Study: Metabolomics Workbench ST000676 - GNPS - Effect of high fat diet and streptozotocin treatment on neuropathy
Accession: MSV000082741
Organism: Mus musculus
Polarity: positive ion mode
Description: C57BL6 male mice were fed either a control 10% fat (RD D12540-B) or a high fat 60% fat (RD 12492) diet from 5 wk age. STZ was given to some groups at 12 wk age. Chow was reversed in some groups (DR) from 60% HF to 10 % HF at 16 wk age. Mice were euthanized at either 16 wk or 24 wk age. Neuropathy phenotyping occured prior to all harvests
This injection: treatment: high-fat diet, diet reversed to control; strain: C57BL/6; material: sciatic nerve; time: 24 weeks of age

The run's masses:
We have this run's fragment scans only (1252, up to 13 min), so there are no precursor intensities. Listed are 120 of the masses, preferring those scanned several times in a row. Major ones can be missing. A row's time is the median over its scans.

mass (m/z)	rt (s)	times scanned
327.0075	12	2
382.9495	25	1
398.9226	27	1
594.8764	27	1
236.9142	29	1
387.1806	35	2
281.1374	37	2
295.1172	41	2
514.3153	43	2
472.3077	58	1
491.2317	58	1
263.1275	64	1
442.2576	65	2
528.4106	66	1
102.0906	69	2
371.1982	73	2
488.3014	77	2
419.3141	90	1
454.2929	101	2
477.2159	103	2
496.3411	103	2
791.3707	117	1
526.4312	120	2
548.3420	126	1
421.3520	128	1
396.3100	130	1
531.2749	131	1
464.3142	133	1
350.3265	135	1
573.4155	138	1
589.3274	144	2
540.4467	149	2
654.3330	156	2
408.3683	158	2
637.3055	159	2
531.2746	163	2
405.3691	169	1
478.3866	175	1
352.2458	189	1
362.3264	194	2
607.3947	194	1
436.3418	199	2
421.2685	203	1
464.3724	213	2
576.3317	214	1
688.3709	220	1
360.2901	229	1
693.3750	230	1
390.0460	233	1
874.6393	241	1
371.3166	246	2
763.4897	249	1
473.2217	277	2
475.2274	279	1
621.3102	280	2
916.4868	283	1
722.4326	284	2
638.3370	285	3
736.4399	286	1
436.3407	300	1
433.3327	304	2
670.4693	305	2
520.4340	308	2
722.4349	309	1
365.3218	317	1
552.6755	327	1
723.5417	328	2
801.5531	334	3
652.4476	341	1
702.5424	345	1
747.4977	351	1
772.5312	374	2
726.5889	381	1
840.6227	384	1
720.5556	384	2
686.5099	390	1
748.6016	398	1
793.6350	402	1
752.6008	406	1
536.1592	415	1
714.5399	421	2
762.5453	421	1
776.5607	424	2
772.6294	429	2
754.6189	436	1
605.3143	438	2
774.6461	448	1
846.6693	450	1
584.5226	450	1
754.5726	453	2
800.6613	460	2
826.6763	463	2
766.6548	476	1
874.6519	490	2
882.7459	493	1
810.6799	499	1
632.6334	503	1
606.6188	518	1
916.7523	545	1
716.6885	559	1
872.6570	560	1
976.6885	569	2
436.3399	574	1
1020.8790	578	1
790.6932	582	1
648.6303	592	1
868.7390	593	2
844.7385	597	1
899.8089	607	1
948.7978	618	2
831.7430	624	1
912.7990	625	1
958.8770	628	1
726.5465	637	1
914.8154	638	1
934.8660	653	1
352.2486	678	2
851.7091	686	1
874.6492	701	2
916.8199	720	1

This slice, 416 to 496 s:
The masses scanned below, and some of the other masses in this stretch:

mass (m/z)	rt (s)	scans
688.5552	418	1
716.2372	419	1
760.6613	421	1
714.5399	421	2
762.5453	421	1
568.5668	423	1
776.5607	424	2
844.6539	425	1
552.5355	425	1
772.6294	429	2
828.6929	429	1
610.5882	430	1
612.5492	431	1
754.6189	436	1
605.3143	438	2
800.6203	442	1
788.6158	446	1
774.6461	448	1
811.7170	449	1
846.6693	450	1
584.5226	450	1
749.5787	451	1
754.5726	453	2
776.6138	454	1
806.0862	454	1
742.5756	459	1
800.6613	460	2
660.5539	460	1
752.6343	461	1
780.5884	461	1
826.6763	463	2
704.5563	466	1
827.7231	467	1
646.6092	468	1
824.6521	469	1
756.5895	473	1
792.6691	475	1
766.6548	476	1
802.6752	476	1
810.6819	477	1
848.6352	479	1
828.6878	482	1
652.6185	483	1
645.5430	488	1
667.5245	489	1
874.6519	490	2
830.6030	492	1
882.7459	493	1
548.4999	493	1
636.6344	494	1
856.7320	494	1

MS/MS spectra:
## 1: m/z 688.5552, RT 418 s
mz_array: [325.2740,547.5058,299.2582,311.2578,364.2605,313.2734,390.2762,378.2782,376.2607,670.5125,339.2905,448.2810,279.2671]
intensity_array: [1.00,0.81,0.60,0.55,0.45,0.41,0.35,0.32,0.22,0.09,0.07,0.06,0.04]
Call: Candidate ion formulas, none certain: C42H74NO6+ 0.14. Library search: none.

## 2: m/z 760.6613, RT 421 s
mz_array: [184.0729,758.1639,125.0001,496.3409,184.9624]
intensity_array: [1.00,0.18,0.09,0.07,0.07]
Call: Tentative composition C44H91NO6P+.
Peak formulas, by exact mass: 125.0001 C2H6O4P+; 184.0729 C5H15NO4P+

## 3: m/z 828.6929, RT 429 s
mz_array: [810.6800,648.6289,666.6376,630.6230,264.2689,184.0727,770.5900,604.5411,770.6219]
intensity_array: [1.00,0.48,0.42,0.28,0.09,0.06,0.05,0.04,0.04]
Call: Tentatively the lipid HexCer 42:1;O3 (C48H93NO9, [M+H]+).
Peak formulas, by exact mass: 264.2689 C18H34N+; 648.6289 C42H82NO3+; 666.6376 C42H84NO4+; 810.6800 C48H92NO8+

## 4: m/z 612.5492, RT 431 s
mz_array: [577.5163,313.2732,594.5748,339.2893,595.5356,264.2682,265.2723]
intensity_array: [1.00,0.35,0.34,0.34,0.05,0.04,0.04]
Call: Likely inorganic or metal-containing ion. A better scan would help confirm this.

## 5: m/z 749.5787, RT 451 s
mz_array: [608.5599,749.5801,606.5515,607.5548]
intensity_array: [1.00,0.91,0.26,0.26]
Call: Precursor loses C2H8NO4P to 608.5599. Candidate ion formulas, none certain: C40H82N2O8P+ 0.17. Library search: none.

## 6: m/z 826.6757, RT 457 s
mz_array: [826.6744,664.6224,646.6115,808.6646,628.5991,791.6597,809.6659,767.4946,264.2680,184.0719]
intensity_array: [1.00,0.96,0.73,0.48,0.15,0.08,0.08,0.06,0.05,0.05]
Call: Tentatively the lipid HexCer 42:2;O3 (C48H91NO9, [M+H]+).
Peak formulas, by exact mass: 264.2680 C18H34N+; 628.5991 C42H78NO2+; 646.6115 C42H80NO3+; 664.6224 C42H82NO4+; 808.6646 C48H90NO8+; 826.6744 C48H92NO9+ (precursor)

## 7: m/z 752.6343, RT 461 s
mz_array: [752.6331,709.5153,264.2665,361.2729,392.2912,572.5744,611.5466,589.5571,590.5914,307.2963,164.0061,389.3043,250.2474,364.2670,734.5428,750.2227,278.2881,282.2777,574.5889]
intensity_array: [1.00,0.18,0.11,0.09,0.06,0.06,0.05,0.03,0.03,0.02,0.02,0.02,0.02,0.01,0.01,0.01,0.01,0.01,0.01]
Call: Tentative composition C45H86NO7+. This ion alone may not settle the call.
Peak formulas, by exact mass: 264.2665 C18H34N+; 282.2777 C18H36NO+; 361.2729 C23H37O3+; 364.2670 C18H38NO6+; 389.3043 C25H41O3+; 392.2912 C24H40O4+•; 572.5744 C39H74NO+; 574.5889 C39H76NO+; 752.6331 C45H86NO7+ (precursor)

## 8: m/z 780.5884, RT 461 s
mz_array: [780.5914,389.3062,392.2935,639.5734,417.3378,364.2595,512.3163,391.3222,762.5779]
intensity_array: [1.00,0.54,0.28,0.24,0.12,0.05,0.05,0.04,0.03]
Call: Tentatively the lipid PE O-40:5 (C45H82NO7P, [M+H]+).
Peak formulas, by exact mass: 364.2595 C18H39NO4P+; 389.3062 C25H41O3+; 639.5734 C43H75O3+; 762.5779 C45H81NO6P+; 780.5914 C45H83NO7P+ (precursor)

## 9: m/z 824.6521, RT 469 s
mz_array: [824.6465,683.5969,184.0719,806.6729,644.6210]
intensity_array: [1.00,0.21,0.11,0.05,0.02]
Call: Probably PC O-40:4, C48H90NO7P, as [M+H]+.
Peak formulas, by exact mass: 184.0719 C5H15NO4P+; 683.5969 C45H79O4+; 824.6465 C48H91NO7P+ (precursor)

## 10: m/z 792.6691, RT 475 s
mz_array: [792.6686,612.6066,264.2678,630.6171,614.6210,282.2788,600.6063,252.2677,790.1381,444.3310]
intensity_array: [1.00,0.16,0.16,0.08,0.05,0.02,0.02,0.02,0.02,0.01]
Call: Tentative composition C48H90NO7+.
Peak formulas, by exact mass: 252.2677 C17H34N+; 264.2678 C18H34N+; 282.2788 C18H36NO+; 444.3310 C24H46NO6+; 600.6063 C41H78NO+; 612.6066 C42H78NO+; 614.6210 C42H80NO+; 630.6171 C42H80NO2+; 792.6686 C48H90NO7+ (precursor)

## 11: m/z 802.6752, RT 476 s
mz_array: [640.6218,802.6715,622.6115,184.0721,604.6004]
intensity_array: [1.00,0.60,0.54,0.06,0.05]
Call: Probably HexCer 40:0;O3, C46H91NO9, as [M+H]+.
Peak formulas, by exact mass: 604.6004 C40H78NO2+; 622.6115 C40H80NO3+; 640.6218 C40H82NO4+; 802.6715 C46H92NO9+ (precursor)

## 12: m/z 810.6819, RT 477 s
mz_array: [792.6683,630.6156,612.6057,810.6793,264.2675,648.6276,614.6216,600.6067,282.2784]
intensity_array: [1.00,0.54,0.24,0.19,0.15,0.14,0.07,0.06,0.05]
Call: Tentatively the lipid HexCer 42:2;O2 (C48H91NO8, [M+H]+).
Peak formulas, by exact mass: 264.2675 C18H34N+; 282.2784 C18H36NO+; 600.6067 C41H78NO+; 612.6057 C42H78NO+; 614.6216 C42H80NO+; 630.6156 C42H80NO2+; 648.6276 C42H82NO3+; 792.6683 C48H90NO7+; 810.6793 C48H92NO8+ (precursor)

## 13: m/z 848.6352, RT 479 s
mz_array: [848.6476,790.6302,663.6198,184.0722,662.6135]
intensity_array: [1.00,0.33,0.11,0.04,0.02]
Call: Appears at about the same time as scan 12, and the two masses fit one molecule, C48H91NO8, as [M+H]+ there and [M+K]+ here. Probably HexCer 42:2;O2, C48H91NO8, as [M+K]+. This ion alone may not settle the call.
Peak formulas, by exact mass: 663.6198 C45H84K+; 790.6302 C46H89KNO6+

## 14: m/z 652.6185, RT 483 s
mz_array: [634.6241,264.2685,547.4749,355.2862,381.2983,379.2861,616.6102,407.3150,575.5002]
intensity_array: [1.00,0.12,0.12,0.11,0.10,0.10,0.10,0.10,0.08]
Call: Tentative composition C41H82NO4+. A better scan would help confirm this.

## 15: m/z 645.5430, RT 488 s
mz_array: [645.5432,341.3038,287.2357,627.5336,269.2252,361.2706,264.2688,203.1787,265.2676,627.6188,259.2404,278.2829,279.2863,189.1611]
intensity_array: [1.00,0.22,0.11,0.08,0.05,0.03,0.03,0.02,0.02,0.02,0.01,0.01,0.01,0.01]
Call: Tentative composition C41H73O5+.
Peak formulas, by exact mass: 203.1787 C15H23+; 259.2404 C19H31+; 269.2252 C20H29+; 287.2357 C20H31O+; 341.3038 C21H41O3+; 361.2706 C23H37O3+; 627.5336 C41H71O4+; 645.5432 C41H73O5+ (precursor)

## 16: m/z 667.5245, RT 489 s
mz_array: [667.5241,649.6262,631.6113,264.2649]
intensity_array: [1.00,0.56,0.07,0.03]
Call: The ion is C41H72NaO5+. This ion alone may not settle the call.

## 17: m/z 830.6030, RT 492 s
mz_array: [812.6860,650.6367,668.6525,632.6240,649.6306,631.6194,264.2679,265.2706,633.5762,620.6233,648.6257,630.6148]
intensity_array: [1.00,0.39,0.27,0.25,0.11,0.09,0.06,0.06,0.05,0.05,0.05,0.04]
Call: The ion is C47H86NNaO7P+. This ion alone may not settle the call.

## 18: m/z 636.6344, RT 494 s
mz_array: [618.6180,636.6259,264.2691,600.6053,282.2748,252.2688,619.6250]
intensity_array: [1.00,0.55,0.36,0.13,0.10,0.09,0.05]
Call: Tentatively the lipid Cer 41:1;O2 (C41H81NO3, [M+H]+).
Peak formulas, by exact mass: 252.2688 C17H34N+; 264.2691 C18H34N+; 600.6053 C41H78NO+; 618.6180 C41H80NO2+; 636.6259 C41H82NO3+ (precursor)

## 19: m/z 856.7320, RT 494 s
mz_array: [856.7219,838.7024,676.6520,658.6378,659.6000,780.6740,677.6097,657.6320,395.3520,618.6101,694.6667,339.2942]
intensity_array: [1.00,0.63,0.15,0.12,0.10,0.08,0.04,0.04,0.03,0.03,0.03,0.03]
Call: Tentative composition C54H98NO6+. A better scan would help confirm this.
Peak formulas, by exact mass: 395.3520 C25H47O3+; 658.6378 C48H82+•; 659.6000 C43H79O4+; 676.6520 C48H84O+•; 694.6667 C44H88NO4+; 838.7024 C54H94O6+•

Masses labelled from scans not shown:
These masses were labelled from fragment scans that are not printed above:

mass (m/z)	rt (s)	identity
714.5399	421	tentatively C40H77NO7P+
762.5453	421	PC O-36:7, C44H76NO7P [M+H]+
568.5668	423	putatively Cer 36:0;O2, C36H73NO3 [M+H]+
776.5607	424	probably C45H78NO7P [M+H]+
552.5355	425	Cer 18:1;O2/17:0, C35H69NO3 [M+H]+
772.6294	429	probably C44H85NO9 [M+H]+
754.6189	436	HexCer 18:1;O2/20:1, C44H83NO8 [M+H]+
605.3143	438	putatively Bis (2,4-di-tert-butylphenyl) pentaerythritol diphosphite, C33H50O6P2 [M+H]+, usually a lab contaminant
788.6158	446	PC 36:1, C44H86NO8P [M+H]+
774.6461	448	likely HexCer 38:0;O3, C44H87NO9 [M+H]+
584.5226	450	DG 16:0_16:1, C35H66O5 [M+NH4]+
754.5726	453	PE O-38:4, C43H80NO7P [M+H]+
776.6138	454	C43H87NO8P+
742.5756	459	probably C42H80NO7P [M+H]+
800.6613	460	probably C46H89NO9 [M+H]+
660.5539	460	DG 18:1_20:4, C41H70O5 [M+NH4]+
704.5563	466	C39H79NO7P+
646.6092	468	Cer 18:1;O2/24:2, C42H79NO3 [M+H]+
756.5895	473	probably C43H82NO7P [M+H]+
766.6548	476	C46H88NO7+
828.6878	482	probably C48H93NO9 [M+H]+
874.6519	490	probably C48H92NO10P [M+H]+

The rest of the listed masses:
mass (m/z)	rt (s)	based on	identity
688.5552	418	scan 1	unassigned
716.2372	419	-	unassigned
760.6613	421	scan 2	tentatively C44H91NO6P+
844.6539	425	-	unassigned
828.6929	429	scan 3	tentatively HexCer 42:1;O3, C48H93NO9 [M+H]+
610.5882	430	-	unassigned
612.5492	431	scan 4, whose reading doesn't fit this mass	unassigned
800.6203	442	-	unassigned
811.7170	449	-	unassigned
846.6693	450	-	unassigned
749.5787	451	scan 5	unassigned
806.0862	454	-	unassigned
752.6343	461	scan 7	tentatively C45H86NO7+
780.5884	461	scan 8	tentatively PE O-40:5, C45H82NO7P [M+H]+
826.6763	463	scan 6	tentatively HexCer 42:2;O3, C48H91NO9 [M+H]+
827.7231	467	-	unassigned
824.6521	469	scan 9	likely PC O-40:4, C48H90NO7P [M+H]+
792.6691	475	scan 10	tentatively C48H90NO7+
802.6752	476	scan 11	likely HexCer 40:0;O3, C46H91NO9 [M+H]+
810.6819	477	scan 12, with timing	probably [M+H]+ of the molecule that gives 848.6352 (likely HexCer 42:2;O2)
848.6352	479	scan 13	likely HexCer 42:2;O2, C48H91NO8 [M+K]+
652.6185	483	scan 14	tentatively C41H82NO4+
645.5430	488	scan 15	tentatively C41H73O5+
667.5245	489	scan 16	probably C41H72NaO5+
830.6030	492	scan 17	probably C47H86NNaO7P+
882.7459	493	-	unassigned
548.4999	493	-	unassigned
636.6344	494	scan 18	tentatively Cer 41:1;O2, C41H81NO3 [M+H]+
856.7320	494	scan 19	tentatively C54H98NO6+

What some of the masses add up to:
- At 479 s, 2 masses probably come from one molecule, likely HexCer 42:2;O2 (C48H91NO8): 848.6352 [M+K]+ and 810.6819 [M+H]+.